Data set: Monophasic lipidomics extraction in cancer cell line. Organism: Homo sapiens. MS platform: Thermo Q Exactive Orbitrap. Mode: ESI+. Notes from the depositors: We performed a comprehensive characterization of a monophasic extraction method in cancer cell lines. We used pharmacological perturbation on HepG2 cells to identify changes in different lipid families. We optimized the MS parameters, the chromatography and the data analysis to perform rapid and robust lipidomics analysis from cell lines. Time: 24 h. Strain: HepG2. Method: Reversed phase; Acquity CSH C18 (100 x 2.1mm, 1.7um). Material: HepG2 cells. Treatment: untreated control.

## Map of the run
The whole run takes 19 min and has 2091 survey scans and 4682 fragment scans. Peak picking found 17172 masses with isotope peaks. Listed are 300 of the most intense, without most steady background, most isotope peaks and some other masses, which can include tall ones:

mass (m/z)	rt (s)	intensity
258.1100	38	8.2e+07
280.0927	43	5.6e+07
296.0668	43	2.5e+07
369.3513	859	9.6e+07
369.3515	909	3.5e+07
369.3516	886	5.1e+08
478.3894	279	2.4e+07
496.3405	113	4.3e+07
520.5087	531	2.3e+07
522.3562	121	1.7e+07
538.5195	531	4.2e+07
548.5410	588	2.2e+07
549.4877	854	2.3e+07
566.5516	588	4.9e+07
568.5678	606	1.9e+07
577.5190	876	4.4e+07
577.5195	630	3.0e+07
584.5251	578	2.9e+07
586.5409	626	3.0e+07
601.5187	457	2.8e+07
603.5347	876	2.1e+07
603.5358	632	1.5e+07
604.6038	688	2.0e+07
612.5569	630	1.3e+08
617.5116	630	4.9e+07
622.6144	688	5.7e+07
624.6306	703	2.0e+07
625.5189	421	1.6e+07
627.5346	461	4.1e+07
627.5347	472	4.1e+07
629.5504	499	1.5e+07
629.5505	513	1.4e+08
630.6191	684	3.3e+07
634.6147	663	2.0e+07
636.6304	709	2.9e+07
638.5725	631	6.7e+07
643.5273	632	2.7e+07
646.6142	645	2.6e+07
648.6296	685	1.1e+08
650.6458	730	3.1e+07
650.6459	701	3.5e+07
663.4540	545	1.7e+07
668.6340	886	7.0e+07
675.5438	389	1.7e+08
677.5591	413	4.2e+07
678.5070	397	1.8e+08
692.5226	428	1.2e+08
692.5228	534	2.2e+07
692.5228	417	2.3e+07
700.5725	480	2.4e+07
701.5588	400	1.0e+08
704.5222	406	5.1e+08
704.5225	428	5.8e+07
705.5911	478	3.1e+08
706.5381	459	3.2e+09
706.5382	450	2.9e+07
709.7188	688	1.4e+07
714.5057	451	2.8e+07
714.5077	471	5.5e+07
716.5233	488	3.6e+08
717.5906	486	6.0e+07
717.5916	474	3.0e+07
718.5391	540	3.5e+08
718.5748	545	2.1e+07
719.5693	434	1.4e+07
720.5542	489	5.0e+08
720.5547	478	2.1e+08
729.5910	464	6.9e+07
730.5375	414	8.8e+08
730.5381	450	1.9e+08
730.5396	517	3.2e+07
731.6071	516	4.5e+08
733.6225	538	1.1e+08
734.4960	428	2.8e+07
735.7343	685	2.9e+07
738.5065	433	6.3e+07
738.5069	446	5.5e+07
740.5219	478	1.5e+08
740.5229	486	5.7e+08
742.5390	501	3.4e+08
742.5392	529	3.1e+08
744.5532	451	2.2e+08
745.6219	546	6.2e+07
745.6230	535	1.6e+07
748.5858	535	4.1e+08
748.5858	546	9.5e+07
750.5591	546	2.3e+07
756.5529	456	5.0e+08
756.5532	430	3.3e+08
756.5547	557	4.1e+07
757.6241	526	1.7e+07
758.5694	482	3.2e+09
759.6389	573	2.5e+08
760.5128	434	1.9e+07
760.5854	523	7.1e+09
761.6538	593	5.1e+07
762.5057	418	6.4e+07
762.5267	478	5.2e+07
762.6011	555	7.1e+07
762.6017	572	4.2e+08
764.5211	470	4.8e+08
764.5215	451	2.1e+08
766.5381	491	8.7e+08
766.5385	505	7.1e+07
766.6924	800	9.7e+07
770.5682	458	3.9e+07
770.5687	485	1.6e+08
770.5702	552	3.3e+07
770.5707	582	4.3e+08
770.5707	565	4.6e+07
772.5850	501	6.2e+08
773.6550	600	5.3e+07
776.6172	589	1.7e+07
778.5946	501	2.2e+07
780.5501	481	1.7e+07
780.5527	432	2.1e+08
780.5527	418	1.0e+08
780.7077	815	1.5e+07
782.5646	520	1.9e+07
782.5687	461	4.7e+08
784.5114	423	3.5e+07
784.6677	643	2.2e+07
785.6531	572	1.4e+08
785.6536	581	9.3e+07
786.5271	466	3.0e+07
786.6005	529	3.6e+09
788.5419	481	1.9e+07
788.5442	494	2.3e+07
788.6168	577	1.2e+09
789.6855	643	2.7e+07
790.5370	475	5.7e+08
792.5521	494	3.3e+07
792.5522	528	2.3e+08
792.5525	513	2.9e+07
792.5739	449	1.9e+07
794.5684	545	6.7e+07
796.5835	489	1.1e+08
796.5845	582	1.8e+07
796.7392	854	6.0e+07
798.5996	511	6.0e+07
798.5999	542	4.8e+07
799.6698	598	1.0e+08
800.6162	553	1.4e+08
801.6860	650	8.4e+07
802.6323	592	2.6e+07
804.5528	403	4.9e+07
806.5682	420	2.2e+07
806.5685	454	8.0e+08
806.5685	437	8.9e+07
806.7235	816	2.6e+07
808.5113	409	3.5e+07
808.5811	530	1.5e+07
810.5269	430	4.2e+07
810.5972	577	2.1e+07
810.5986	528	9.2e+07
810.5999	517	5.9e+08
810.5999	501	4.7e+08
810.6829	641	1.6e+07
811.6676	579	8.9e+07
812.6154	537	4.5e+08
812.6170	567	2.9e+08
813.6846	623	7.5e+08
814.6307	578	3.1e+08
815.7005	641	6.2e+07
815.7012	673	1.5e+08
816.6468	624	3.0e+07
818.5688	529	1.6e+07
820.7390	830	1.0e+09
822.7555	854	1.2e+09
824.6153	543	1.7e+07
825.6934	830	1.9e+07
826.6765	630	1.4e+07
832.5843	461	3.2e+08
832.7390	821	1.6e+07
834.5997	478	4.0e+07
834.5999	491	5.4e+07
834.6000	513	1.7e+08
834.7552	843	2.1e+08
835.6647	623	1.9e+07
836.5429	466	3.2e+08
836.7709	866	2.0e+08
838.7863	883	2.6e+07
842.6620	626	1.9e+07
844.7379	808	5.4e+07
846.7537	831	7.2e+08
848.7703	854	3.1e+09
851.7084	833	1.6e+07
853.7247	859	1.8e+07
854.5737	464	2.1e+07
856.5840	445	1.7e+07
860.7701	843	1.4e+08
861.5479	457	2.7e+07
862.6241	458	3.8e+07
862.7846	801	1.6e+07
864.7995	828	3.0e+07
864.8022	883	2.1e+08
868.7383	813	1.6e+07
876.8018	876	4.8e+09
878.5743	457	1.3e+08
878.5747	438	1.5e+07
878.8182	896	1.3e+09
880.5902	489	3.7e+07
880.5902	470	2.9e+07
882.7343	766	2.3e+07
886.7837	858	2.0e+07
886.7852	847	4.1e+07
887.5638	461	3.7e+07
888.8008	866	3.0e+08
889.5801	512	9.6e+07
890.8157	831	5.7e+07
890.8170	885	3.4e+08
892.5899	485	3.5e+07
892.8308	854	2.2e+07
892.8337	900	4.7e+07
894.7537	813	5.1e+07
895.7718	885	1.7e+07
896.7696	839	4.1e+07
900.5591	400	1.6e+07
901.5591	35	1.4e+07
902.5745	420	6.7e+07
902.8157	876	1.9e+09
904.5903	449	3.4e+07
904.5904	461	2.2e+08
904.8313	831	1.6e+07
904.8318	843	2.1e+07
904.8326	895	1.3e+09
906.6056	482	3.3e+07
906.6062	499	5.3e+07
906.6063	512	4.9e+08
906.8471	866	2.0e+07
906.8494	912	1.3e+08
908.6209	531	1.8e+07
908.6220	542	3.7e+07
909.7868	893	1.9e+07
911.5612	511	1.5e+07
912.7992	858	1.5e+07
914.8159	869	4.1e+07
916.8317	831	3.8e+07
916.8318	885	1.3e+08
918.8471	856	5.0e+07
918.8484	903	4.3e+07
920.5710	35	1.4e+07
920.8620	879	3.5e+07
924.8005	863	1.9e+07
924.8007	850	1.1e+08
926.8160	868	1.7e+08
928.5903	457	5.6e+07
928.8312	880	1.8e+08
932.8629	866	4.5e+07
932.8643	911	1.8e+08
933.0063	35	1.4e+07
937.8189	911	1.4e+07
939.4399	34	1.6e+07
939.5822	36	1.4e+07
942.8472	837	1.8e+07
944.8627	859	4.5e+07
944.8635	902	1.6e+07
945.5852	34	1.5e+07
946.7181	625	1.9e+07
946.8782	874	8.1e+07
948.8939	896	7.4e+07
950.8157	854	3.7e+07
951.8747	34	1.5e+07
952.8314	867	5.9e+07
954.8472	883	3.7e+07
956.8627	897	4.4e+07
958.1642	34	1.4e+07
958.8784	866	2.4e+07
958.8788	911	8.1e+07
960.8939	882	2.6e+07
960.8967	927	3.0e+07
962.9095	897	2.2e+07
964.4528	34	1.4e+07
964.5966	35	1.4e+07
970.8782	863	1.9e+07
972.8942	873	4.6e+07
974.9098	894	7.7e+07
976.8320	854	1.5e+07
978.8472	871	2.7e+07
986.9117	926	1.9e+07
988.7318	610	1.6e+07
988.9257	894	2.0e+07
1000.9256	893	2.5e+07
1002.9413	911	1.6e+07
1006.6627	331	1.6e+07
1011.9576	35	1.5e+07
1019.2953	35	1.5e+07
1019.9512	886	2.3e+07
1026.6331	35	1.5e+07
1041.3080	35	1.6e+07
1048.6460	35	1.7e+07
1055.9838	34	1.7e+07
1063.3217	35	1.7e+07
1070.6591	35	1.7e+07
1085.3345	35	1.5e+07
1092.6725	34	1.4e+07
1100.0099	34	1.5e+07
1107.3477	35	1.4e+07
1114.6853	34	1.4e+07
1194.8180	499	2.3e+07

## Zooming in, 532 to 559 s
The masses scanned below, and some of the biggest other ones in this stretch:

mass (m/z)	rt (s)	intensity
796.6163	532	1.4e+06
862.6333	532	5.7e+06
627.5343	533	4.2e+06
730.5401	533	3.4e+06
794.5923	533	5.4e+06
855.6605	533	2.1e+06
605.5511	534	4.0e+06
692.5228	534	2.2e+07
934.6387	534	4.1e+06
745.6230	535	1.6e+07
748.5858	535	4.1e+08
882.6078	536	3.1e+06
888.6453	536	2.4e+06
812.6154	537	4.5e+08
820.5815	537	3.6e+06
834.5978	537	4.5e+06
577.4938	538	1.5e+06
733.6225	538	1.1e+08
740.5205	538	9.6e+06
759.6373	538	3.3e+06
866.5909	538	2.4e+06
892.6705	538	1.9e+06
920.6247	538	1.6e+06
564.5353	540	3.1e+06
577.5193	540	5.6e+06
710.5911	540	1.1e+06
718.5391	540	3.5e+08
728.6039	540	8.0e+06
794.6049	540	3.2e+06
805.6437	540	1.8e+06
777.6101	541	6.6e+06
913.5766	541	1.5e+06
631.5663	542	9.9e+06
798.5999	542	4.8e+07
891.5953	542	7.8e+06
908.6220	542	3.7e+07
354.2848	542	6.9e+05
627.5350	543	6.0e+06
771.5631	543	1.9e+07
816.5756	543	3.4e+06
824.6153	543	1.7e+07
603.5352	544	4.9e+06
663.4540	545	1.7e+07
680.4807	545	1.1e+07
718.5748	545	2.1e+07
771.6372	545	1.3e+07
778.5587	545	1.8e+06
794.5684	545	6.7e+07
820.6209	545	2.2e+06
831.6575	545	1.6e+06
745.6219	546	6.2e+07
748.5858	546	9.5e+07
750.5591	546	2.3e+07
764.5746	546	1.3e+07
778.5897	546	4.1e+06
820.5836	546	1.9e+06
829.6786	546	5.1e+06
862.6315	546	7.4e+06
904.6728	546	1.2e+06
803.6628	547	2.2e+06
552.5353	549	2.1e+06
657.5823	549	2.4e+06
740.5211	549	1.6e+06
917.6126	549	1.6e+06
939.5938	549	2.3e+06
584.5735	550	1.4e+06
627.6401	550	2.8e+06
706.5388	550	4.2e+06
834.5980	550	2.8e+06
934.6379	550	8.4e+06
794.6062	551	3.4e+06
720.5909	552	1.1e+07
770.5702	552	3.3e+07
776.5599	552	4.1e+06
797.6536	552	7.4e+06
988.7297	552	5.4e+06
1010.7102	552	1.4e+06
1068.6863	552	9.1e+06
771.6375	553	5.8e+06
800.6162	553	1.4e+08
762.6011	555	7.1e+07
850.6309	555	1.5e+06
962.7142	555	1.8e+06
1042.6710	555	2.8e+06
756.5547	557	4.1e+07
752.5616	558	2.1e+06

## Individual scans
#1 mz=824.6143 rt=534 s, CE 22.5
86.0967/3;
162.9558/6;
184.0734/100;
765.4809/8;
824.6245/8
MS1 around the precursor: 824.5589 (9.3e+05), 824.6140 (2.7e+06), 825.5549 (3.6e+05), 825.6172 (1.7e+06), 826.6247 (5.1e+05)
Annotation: Ion formula C47H87NO8P+; adduct and structure open. Confidence 0.99. Class: Glycerophospholipids.
Assigned peaks: 184.0734 C5H15NO4P+; 824.6245 precursor

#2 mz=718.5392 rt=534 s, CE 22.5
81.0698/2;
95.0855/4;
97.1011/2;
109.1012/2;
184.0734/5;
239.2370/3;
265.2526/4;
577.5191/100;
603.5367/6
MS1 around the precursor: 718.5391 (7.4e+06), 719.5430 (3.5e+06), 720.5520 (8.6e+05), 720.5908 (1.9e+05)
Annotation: Ion formula C39H77NO8P+; adduct and structure open. Confidence 1.00. Class: Glycerophospholipids.
Assigned peaks: 184.0734 C5H15NO4P+; 265.2526 C18H33O+; 577.5191 C37H69O4+

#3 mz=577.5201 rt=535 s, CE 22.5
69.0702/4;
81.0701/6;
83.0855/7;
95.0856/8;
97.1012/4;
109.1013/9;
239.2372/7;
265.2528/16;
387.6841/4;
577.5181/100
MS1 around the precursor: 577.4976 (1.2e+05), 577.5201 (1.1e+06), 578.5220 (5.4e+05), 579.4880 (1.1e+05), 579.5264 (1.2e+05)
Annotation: Likely formula C37H70O5 ([M+H-H2O]+, ion C37H69O4+). Confidence 0.94. Class: Glycerolipids.
Assigned peaks: 69.0702 C5H9+; 81.0701 C6H9+; 83.0855 C6H11+; 95.0856 C7H11+; 97.1012 C7H13+; 109.1013 C8H13+; 239.2372 C16H31O+; 265.2528 C18H33O+; 577.5181 precursor

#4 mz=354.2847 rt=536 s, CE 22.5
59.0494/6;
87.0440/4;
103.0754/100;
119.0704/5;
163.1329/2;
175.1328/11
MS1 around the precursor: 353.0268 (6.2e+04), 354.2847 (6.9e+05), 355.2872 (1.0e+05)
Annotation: Likely formula C17H36O6 ([M+NH4]+, ion C17H40NO6+). Confidence 0.93. Class: Organooxygen compounds.
Possible structures for C17H36O6 [M+NH4]+ (probability): CCCCOCCOCCOCOCCOCCOCCCC, p=0.24; something else, p=0.76
Assigned peaks: 59.0494 C3H7O+; 87.0440 C4H7O2+; 103.0754 C5H11O2+; 119.0704 C5H11O3+; 175.1328 C9H19O3+

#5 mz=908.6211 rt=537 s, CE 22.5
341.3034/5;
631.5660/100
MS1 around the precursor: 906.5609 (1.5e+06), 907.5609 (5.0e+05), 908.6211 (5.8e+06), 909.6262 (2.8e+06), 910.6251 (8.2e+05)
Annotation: Fragments are those of a phosphatidylinositol. Mass fits PI 38:2, C47H87O13P, as [M+NH4]+.
Assigned peaks: 341.3034 C21H41O3+; 631.5660 C41H75O4+

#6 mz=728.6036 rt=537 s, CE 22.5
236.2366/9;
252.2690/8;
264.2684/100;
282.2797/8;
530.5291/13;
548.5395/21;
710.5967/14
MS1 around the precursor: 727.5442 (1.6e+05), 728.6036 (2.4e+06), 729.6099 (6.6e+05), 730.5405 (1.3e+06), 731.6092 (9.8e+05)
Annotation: Lipid: HexCer 18:1;O2/18:0 (C42H81NO8, [M+H]+).
Assigned peaks: 236.2366 C16H30N+; 252.2690 C17H34N+; 264.2684 C18H34N+; 282.2797 C18H36NO+; 530.5291 C36H68NO+; 548.5395 C36H70NO2+; 710.5967 C42H80NO7+ (loss of H2O)

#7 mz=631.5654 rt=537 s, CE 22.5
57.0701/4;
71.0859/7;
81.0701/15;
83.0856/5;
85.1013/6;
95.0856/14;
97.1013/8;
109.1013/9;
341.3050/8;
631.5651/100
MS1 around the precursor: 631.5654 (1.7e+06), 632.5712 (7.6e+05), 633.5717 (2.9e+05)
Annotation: Comes out with scan 5, which has this ion among its fragments, so it may be a piece formed before the scan. From this scan alone: Ion formula C41H75O4+; adduct and structure open. Confidence 0.94. Class: Glycerolipids. A better scan would help confirm this.
Assigned peaks: 57.0701 C4H9+; 71.0859 C5H11+; 81.0701 C6H9+; 83.0856 C6H11+; 85.1013 C6H13+; 95.0856 C7H11+; 97.1013 C7H13+; 109.1013 C8H13+; 341.3050 C21H41O3+; 631.5651 precursor

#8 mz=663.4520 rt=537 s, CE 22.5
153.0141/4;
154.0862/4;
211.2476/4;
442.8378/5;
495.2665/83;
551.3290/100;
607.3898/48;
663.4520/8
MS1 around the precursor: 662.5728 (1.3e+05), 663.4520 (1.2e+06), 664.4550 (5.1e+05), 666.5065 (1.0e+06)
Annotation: Likely Tris(2,4-di-tert-butylphenyl)phosphate, CC(C)(C)c1ccc(OP(=O)(Oc2ccc(C(C)(C)C)cc2C(C)(C)C)Oc2ccc(C(C)(C)C)cc2C(C)(C)C)c(C(C)(C)C)c1 (C42H63O4P, [M+H]+). Confidence 0.79. Class: Organic phosphoric acids and derivatives.
Possible structures for C42H63O4P [M+H]+ (probability): Tris(2,4-di-tert-butylphenyl)phosphate, CC(C)(C)c1ccc(OP(=O)(Oc2ccc(C(C)(C)C)cc2C(C)(C)C)Oc2ccc(C(C)(C)C)cc2C(C)(C)C)c(C(C)(C)C)c1, p=0.79; tris(3,5-ditert-butylphenyl) phosphate, CC(C)(C)c1cc(OP(=O)(Oc2cc(C(C)(C)C)cc(C(C)(C)C)c2)Oc2cc(C(C)(C)C)cc(C(C)(C)C)c2)cc(C(C)(C)C)c1, p=0.04; something else, p=0.17
Assigned peaks: 495.2665 C30H40O4P+; 551.3290 C34H48O4P+; 607.3898 C38H56O4P+ (loss of C4H8); 663.4520 precursor

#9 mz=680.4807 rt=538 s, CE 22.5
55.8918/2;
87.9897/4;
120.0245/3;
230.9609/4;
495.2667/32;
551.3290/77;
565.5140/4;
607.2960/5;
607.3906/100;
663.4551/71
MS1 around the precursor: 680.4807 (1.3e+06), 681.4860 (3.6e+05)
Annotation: Comes out with scan 8, and together they fit one molecule, C42H63O4P, as [M+H]+ there and [M+NH4]+ here. Likely Tris(2,4-di-tert-butylphenyl)phosphate, CC(C)(C)c1ccc(OP(=O)(Oc2ccc(C(C)(C)C)cc2C(C)(C)C)Oc2ccc(C(C)(C)C)cc2C(C)(C)C)c(C(C)(C)C)c1 (C42H63O4P, [M+NH4]+). Confidence 0.72. Class: Organic phosphoric acids and derivatives.
Possible structures for C42H63O4P [M+NH4]+ (probability): Tris(2,4-di-tert-butylphenyl)phosphate, CC(C)(C)c1ccc(OP(=O)(Oc2ccc(C(C)(C)C)cc2C(C)(C)C)Oc2ccc(C(C)(C)C)cc2C(C)(C)C)c(C(C)(C)C)c1, p=0.72; tris(3,5-ditert-butylphenyl) phosphate, CC(C)(C)c1cc(OP(=O)(Oc2cc(C(C)(C)C)cc(C(C)(C)C)c2)Oc2cc(C(C)(C)C)cc(C(C)(C)C)c2)cc(C(C)(C)C)c1, p=0.04; something else, p=0.24
Assigned peaks: 495.2667 C30H40O4P+; 551.3290 C34H48O4P+; 607.3906 C38H56O4P+ (loss of C4H11N); 663.4551 C42H64O4P+ (loss of NH3)

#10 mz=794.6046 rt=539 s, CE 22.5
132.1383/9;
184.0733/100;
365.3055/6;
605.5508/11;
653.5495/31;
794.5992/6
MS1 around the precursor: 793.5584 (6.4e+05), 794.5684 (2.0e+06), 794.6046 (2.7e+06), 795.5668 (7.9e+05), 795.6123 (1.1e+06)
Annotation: [M+H]+ of PC O-38:5, C46H84NO7P (rule-based lipid annotation).
Assigned peaks: 132.1383 C7H18NO+; 184.0733 C5H15NO4P+; 365.3055 C23H41O3+; 605.5508 C39H73O4+; 794.5992 precursor

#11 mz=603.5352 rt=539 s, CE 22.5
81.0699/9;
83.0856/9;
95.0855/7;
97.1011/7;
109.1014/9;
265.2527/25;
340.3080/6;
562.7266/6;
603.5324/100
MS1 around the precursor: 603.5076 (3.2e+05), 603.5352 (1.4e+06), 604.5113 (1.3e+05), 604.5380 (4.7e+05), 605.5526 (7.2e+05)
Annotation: Likely formula C39H72O5 ([M+H-H2O]+, ion C39H71O4+). Confidence 0.93. Class: Glycerolipids.
Assigned peaks: 81.0699 C6H9+; 83.0856 C6H11+; 95.0855 C7H11+; 97.1011 C7H13+; 109.1014 C8H13+; 265.2527 C18H33O+; 603.5324 precursor

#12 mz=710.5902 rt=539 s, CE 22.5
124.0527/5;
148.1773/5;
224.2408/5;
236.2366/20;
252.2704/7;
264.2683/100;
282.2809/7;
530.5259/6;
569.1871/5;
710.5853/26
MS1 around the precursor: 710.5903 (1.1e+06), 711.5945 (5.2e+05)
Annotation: Elutes with scan 6, and together they fit one molecule, C42H81NO8, as [M+H]+ there and [M+H-H2O]+ here. So this ion is probably C42H80NO7+.
Assigned peaks: 236.2366 C16H30N+; 264.2683 C18H34N+; 710.5853 precursor

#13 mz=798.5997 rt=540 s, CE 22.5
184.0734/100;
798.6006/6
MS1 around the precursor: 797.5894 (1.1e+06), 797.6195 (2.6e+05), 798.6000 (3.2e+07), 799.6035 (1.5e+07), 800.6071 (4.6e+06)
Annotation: Best ion formula, uncertain: C45H85NO8P+.
Assigned peaks: 184.0734 C5H15NO4P+; 798.6006 precursor

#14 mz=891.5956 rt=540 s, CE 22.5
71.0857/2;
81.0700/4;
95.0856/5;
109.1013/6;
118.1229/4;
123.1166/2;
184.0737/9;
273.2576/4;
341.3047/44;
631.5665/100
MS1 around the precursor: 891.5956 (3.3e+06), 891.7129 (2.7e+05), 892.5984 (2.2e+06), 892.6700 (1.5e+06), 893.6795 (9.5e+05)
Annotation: Appears at about the same time as scan 5, and the two masses fit one molecule, C47H87O13P, as [M+NH4]+ there and [M+H]+ here. Tentatively the lipid PI 38:2 (C47H87O13P, [M+H]+). Confidence 0.61.
Assigned peaks: 81.0700 C6H9+; 95.0856 C7H11+; 109.1013 C8H13+; 341.3047 C21H41O3+; 631.5665 C41H75O4+

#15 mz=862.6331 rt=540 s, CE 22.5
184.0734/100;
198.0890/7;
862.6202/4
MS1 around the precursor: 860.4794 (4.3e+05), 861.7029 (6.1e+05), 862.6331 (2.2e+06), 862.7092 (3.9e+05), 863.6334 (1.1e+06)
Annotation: Level 3: PC 42:6 | C50H88NO8P | [M+H]+. Only the total of carbons and double bonds is known.
Assigned peaks: 184.0734 C5H15NO4P+; 198.0890 C6H17NO4P+

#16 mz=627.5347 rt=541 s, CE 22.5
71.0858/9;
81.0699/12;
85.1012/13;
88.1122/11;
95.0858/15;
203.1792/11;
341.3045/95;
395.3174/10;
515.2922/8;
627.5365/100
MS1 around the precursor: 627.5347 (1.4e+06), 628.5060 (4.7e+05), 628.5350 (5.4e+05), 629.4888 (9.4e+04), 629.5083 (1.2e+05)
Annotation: Best ion formula, uncertain: C41H71O4+.
Assigned peaks: 71.0858 C5H11+; 81.0699 C6H9+; 85.1012 C6H13+; 95.0858 C7H11+; 203.1792 C15H23+; 341.3045 C21H41O3+; 395.3174 C24H43O4+; 627.5365 precursor

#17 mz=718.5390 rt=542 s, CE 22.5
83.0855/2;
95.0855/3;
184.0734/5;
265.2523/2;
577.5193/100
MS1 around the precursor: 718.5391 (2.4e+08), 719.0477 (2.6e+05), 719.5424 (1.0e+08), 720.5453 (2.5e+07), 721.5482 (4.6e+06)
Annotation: Lipid: PE 34:1 (C39H76NO8P, [M+H]+).
Assigned peaks: 577.5193 C37H69O4+

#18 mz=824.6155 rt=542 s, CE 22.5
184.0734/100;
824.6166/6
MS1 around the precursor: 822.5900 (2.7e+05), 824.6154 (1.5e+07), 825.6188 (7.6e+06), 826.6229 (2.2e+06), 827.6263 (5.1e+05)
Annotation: Likely formula C47H86NO8P ([M+H]+, ion C47H87NO8P+). Confidence 1.00. Class: Glycerophospholipids.
Assigned peaks: 184.0734 C5H15NO4P+; 824.6166 precursor

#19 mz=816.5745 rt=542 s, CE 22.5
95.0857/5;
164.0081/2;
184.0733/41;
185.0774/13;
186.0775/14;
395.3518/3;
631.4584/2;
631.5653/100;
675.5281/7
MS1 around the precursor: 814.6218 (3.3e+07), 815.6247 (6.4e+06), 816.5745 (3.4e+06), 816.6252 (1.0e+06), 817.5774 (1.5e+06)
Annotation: [M+H]+ of PS 38:2, C44H82NO10P (rule-based lipid annotation).
Assigned peaks: 95.0857 C7H11+; 631.5653 C41H75O4+

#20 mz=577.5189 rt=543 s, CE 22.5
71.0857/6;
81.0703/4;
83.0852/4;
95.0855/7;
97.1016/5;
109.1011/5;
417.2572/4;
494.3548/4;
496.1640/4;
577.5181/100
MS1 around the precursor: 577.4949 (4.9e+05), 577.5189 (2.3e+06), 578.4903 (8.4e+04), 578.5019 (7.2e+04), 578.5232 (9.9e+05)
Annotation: Ion formula C37H69O4+; adduct and structure open. Confidence 0.96.
Assigned peaks: 71.0857 C5H11+; 81.0703 C6H9+; 83.0852 C6H11+; 95.0855 C7H11+; 97.1016 C7H13+; 109.1011 C8H13+; 577.5181 precursor

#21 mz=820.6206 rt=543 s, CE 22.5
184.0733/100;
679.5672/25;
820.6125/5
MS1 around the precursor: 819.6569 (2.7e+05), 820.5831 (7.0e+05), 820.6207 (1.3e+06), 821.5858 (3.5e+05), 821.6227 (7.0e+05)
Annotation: [M+H]+ of PC O-40:6, C48H86NO7P (rule-based lipid annotation).
Assigned peaks: 184.0733 C5H15NO4P+; 820.6125 precursor

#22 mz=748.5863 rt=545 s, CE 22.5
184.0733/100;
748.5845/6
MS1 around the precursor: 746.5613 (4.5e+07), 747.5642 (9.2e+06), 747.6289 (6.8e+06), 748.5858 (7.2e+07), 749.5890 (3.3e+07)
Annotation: Likely formula C41H82NO8P ([M+H]+, ion C41H83NO8P+). Confidence 0.98. Class: Glycerophospholipids.
Assigned peaks: 184.0733 C5H15NO4P+; 748.5845 precursor

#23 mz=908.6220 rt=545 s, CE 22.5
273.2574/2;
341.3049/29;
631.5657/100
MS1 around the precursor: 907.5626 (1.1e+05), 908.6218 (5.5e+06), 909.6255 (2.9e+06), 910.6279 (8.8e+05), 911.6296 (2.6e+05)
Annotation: Level 3: PI 38:2 | C47H87O13P | [M+NH4]+.
Assigned peaks: 341.3049 C21H41O3+; 631.5657 C41H75O4+

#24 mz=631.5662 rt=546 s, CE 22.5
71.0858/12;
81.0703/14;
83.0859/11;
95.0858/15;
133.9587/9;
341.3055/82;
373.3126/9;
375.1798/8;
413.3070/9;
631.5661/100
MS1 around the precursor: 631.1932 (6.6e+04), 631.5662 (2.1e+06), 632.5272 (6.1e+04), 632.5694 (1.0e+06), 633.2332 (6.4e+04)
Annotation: Elutes with scan 5, whose fragments include this mass, so it may be a piece formed before the scan. Without that clue: Likely formula C41H76O5 ([M+H-H2O]+, ion C41H75O4+). Confidence 0.88. Class: Glycerolipids. A better scan would help confirm this.
Assigned peaks: 71.0858 C5H11+; 81.0703 C6H9+; 83.0859 C6H11+; 95.0858 C7H11+; 341.3055 C21H41O3+; 631.5661 precursor

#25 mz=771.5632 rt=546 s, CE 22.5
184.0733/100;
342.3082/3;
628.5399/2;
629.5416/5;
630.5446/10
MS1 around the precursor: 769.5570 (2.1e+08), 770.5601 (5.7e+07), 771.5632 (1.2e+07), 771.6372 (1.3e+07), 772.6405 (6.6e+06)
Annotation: Best ion formula, uncertain: C42H80N2O8P+. Confidence 0.79. The spectrum may be mixed.
Assigned peaks: 184.0733 C5H15NO4P+; 630.5446 C40H72NO4+

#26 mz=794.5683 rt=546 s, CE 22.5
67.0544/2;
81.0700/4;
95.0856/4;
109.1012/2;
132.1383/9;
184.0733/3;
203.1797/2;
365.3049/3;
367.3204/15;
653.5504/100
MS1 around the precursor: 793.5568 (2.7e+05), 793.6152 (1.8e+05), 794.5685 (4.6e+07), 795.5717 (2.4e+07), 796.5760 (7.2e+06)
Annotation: phosphatidylethanolamine; PE 40:5; C45H80NO8P; [M+H]+.
Assigned peaks: 95.0856 C7H11+; 132.1383 C7H18NO+; 367.3204 C23H43O3+; 653.5504 C43H73O4+

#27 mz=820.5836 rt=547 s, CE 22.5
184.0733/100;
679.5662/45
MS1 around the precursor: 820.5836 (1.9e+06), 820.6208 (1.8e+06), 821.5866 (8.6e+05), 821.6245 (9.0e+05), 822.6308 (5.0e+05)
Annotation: Best ion formula, uncertain: C47H83NO8P+. Confidence 0.68.
Assigned peaks: 184.0733 C5H15NO4P+; 679.5662 C45H75O4+

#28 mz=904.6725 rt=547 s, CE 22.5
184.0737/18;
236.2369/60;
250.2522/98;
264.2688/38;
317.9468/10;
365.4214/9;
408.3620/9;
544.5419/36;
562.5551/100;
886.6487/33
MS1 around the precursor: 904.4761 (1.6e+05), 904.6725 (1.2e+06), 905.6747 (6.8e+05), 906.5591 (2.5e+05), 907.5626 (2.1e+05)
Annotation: Tentatively the lipid Hex2Cer 37:1;O2 (C49H93NO13, [M+H]+). Confidence 0.55.
Assigned peaks: 236.2369 C16H30N+; 250.2522 C17H32N+; 264.2688 C18H34N+; 408.3620 C29H46N+; 544.5419 C37H70NO+; 562.5551 C37H72NO2+

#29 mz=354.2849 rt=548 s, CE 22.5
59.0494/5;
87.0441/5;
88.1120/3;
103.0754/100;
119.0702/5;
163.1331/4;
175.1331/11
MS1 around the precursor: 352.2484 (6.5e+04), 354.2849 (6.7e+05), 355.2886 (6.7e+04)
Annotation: Likely formula C17H36O6 ([M+NH4]+, ion C17H40NO6+). Confidence 0.93. Class: Organooxygen compounds.
Possible structures for C17H36O6 [M+NH4]+ (probability): CCCCOCCOCCOCOCCOCCOCCCC, p=0.24; something else, p=0.76
Assigned peaks: 59.0494 C3H7O+; 87.0441 C4H7O2+; 103.0754 C5H11O2+; 119.0702 C5H11O3+; 175.1331 C9H19O3+

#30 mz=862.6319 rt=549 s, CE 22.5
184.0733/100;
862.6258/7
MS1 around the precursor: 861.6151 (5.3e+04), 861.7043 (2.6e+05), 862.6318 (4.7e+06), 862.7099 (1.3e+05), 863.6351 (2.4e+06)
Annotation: Likely formula C50H88NO8P ([M+H]+, ion C50H89NO8P+). A better scan would help confirm this. Confidence 0.75.
Assigned peaks: 184.0733 C5H15NO4P+; 862.6258 precursor

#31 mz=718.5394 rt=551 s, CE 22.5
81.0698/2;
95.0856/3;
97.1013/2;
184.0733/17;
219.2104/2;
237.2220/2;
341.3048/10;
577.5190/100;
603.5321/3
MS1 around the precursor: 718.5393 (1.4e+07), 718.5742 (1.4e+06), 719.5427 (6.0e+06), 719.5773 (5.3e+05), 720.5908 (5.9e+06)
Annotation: Ion formula C39H77NO8P+; adduct and structure open. Confidence 1.00. Class: Glycerophospholipids.
Assigned peaks: 184.0733 C5H15NO4P+; 341.3048 C21H41O3+; 577.5190 C37H69O4+

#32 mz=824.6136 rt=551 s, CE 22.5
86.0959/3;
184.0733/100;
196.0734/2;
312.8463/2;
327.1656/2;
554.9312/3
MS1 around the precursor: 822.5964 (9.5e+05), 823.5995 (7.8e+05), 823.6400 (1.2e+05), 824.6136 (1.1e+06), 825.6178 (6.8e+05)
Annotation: Best ion formula, uncertain: C47H87NO8P+. Confidence 0.85. Class: Glycerophospholipids.
Assigned peaks: 184.0733 C5H15NO4P+

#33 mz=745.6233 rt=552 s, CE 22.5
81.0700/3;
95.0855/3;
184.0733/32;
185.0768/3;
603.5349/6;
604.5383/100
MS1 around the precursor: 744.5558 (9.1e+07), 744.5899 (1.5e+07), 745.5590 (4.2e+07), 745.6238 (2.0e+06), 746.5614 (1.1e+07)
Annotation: Best ion formula, uncertain: C42H86N2O6P+. The spectrum may be mixed.

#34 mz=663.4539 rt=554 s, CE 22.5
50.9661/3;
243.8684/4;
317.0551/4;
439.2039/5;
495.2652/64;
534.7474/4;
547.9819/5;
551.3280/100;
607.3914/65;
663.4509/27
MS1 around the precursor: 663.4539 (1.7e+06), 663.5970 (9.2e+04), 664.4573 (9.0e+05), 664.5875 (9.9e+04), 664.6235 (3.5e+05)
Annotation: Likely Tris(2,4-di-tert-butylphenyl)phosphate, CC(C)(C)c1ccc(OP(=O)(Oc2ccc(C(C)(C)C)cc2C(C)(C)C)Oc2ccc(C(C)(C)C)cc2C(C)(C)C)c(C(C)(C)C)c1 (C42H63O4P, [M+H]+). Confidence 0.79. Class: Organic phosphoric acids and derivatives.
Possible structures for C42H63O4P [M+H]+ (probability): Tris(2,4-di-tert-butylphenyl)phosphate, CC(C)(C)c1ccc(OP(=O)(Oc2ccc(C(C)(C)C)cc2C(C)(C)C)Oc2ccc(C(C)(C)C)cc2C(C)(C)C)c(C(C)(C)C)c1, p=0.79; tris(3,5-ditert-butylphenyl) phosphate, CC(C)(C)c1cc(OP(=O)(Oc2cc(C(C)(C)C)cc(C(C)(C)C)c2)Oc2cc(C(C)(C)C)cc(C(C)(C)C)c2)cc(C(C)(C)C)c1, p=0.04; something else, p=0.17
Assigned peaks: 439.2039 C26H32O4P+; 495.2652 C30H40O4P+; 551.3280 C34H48O4P+; 607.3914 C38H56O4P+ (loss of C4H8); 663.4509 precursor

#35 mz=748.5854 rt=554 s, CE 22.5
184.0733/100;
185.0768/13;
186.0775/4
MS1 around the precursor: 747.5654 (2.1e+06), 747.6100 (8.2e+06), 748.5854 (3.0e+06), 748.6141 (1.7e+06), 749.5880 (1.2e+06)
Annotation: [M+H]+ of PC 33:0, C41H82NO8P (rule-based lipid annotation).
Assigned peaks: 184.0733 C5H15NO4P+

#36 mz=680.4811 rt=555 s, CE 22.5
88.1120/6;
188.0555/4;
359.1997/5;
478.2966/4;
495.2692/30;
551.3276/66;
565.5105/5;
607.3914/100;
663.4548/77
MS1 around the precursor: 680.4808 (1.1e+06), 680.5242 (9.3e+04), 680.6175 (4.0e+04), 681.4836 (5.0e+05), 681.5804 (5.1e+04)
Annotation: This mass peaks at the same time as that of scan 8, and the two masses fit one molecule, C42H63O4P, as [M+H]+ there and [M+NH4]+ here. Likely Tris(2,4-di-tert-butylphenyl)phosphate, CC(C)(C)c1ccc(OP(=O)(Oc2ccc(C(C)(C)C)cc2C(C)(C)C)Oc2ccc(C(C)(C)C)cc2C(C)(C)C)c(C(C)(C)C)c1 (C42H63O4P, [M+NH4]+). Confidence 0.72. Class: Organic phosphoric acids and derivatives.
Possible structures for C42H63O4P [M+NH4]+ (probability): Tris(2,4-di-tert-butylphenyl)phosphate, CC(C)(C)c1ccc(OP(=O)(Oc2ccc(C(C)(C)C)cc2C(C)(C)C)Oc2ccc(C(C)(C)C)cc2C(C)(C)C)c(C(C)(C)C)c1, p=0.72; tris(3,5-ditert-butylphenyl) phosphate, CC(C)(C)c1cc(OP(=O)(Oc2cc(C(C)(C)C)cc(C(C)(C)C)c2)Oc2cc(C(C)(C)C)cc(C(C)(C)C)c2)cc(C(C)(C)C)c1, p=0.04; something else, p=0.24
Assigned peaks: 551.3276 C34H48O4P+; 607.3914 C38H56O4P+ (loss of C4H11N); 663.4548 C42H64O4P+ (loss of NH3)

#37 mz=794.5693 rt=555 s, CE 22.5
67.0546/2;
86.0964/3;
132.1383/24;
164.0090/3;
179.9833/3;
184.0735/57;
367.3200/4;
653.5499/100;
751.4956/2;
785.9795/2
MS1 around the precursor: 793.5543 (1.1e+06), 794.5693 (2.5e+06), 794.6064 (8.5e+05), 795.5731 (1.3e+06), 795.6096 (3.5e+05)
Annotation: Ion formula C45H81NO8P+; adduct and structure open. Confidence 0.98. Class: Glycerophospholipids.
Assigned peaks: 132.1383 C7H18NO+; 184.0735 C5H15NO4P+; 653.5499 C43H73O4+

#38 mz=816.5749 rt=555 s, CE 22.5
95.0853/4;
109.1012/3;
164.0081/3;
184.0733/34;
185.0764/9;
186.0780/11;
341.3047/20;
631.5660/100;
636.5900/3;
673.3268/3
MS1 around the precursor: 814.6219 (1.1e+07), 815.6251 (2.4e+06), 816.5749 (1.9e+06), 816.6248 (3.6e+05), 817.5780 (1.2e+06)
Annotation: Fragments are those of a phosphatidylserine. Mass fits PS 38:2, C44H82NO10P, as [M+H]+. Sum composition; the individual chains are not resolved.
Assigned peaks: 341.3047 C21H41O3+; 631.5660 C41H75O4+

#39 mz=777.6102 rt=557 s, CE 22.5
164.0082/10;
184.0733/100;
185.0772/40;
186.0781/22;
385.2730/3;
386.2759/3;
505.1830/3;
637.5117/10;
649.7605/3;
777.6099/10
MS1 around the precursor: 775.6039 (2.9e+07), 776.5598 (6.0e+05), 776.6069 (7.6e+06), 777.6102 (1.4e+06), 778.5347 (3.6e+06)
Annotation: Tentatively the lipid PC 34:1 (C42H82NO8P, [M+NH4]+). This ion alone may not settle the call. Confidence 0.52.
Assigned peaks: 184.0733 C5H15NO4P+; 777.6099 precursor

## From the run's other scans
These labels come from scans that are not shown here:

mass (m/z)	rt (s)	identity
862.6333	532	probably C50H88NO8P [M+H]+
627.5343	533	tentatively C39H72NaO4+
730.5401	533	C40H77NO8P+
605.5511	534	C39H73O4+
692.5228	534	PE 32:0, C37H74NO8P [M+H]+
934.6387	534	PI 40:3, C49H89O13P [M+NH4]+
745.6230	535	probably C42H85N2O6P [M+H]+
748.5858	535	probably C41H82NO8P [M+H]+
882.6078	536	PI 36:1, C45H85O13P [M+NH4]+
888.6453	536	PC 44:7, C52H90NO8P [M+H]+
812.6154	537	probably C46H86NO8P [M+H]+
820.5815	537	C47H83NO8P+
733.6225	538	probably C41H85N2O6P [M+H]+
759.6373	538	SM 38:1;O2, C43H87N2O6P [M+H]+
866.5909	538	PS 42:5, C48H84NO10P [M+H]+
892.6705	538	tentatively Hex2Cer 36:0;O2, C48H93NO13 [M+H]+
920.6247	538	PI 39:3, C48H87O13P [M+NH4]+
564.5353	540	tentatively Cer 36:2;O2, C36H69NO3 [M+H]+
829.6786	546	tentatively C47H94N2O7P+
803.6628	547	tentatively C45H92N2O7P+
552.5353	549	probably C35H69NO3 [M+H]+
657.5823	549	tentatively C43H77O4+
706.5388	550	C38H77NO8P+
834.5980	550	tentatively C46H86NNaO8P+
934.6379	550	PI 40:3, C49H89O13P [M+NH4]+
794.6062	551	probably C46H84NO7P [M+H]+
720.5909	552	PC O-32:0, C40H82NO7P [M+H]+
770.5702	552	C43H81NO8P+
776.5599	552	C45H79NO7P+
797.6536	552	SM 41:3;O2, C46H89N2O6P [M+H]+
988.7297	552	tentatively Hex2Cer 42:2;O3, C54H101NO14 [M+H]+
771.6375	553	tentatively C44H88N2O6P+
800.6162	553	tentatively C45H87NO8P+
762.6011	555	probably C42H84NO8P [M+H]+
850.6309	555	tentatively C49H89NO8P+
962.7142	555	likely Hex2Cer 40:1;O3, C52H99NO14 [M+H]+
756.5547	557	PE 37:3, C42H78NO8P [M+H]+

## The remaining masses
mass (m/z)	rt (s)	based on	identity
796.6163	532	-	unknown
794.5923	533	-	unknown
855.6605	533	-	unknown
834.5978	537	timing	probably [M+Na]+ of the molecule that gives 812.6154 (C46H86NO8P)
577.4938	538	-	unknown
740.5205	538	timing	probably [M+Na]+ of the molecule that gives 718.5391 (PE 34:1)
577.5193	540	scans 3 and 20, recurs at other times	probably C37H70O5 [M+H-H2O]+ (perhaps background, or a peak's tail)
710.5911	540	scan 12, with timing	probably [M+H-H2O]+ of the molecule that gives 728.6039 (HexCer 18:1;O2/18:0)
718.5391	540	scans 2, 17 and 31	PE 34:1, C39H76NO8P [M+H]+
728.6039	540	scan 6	HexCer 18:1;O2/18:0, C42H81NO8 [M+H]+
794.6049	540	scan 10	PC O-38:5, C46H84NO7P [M+H]+
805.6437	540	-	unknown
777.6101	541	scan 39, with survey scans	probably an isotope peak of 774.6008, and not the ion that its scan alone suggests
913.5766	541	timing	probably [M+Na]+ of the molecule that gives 908.6220 (PI 38:2)
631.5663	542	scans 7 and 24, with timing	C41H75O4+, probably an in-source fragment of the molecule that gives 908.6220 (PI 38:2)
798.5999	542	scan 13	tentatively C45H85NO8P+
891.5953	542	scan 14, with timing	probably [M+H]+ of the molecule that gives 908.6220 (PI 38:2)
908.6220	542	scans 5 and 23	PI 38:2, C47H87O13P [M+NH4]+
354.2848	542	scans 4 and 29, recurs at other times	probably C17H36O6 [M+NH4]+ (perhaps background, or a peak's tail)
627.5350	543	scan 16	tentatively C41H71O4+
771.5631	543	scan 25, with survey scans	probably an isotope peak of 768.5541, and not the ion that its scan alone suggests
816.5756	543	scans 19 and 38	PS 38:2, C44H82NO10P [M+H]+
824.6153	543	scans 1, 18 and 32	probably C47H86NO8P [M+H]+
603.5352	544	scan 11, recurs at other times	probably C39H72O5 [M+H-H2O]+ (perhaps background, or a peak's tail)
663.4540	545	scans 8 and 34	likely Tris(2,4-di-tert-butylphenyl)phosphate, C42H63O4P [M+H]+, usually a lab contaminant
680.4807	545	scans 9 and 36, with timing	probably [M+NH4]+ of the molecule that gives 663.4540 (likely Tris(2,4-di-tert-butylphenyl)phosphate), usually a lab contaminant
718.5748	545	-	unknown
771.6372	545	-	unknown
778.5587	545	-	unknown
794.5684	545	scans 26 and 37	PE 40:5, C45H80NO8P [M+H]+
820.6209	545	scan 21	PC O-40:6, C48H86NO7P [M+H]+
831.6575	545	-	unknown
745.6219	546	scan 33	tentatively C42H86N2O6P+ (the spectrum may be mixed)
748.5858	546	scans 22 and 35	PC 33:0, C41H82NO8P [M+H]+
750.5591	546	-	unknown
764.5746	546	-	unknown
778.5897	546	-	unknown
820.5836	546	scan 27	tentatively C47H83NO8P+
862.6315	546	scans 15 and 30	PC 42:6, C50H88NO8P [M+H]+
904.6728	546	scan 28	tentatively Hex2Cer 37:1;O2, C49H93NO13 [M+H]+
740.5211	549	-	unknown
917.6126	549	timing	probably [M+H]+ of the molecule that gives 934.6379 (PI 40:3)
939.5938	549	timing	probably [M+Na]+ of the molecule that gives 934.6379 (PI 40:3)
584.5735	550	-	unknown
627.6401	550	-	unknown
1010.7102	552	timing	probably [M+Na]+ of the molecule that gives 988.7297 (tentatively Hex2Cer 42:2;O3)
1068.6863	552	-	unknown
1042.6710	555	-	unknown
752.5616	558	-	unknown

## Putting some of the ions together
- At 537 s, 2 masses probably come from one molecule, C46H86NO8P: 812.6154 [M+H]+ and 834.5978 [M+Na]+.
- At 540 s, 2 masses probably come from one molecule, PE 34:1 (C39H76NO8P): 718.5391 [M+H]+ and 740.5205 [M+Na]+.
- At 540 s, 2 masses probably come from one molecule, HexCer 18:1;O2/18:0 (C42H81NO8): 728.6039 [M+H]+ and 710.5911 [M+H-H2O]+.
- At 542 s, 4 masses probably come from one molecule, PI 38:2 (C47H87O13P): 908.6220 [M+NH4]+, 891.5953 [M+H]+, 913.5766 [M+Na]+ and 631.5663 fragment.
- At 545 s, 2 masses probably come from one molecule, likely Tris(2,4-di-tert-butylphenyl)phosphate (C42H63O4P), usually a lab contaminant: 663.4540 [M+H]+ and 680.4807 [M+NH4]+.
- At 550 s, 3 masses probably come from one molecule, PI 40:3 (C49H89O13P): 934.6379 [M+NH4]+, 917.6126 [M+H]+ and 939.5938 [M+Na]+.
- At 552 s, 2 masses probably come from one molecule, tentatively Hex2Cer 42:2;O3 (C54H101NO14): 988.7297 [M+H]+ and 1010.7102 [M+Na]+.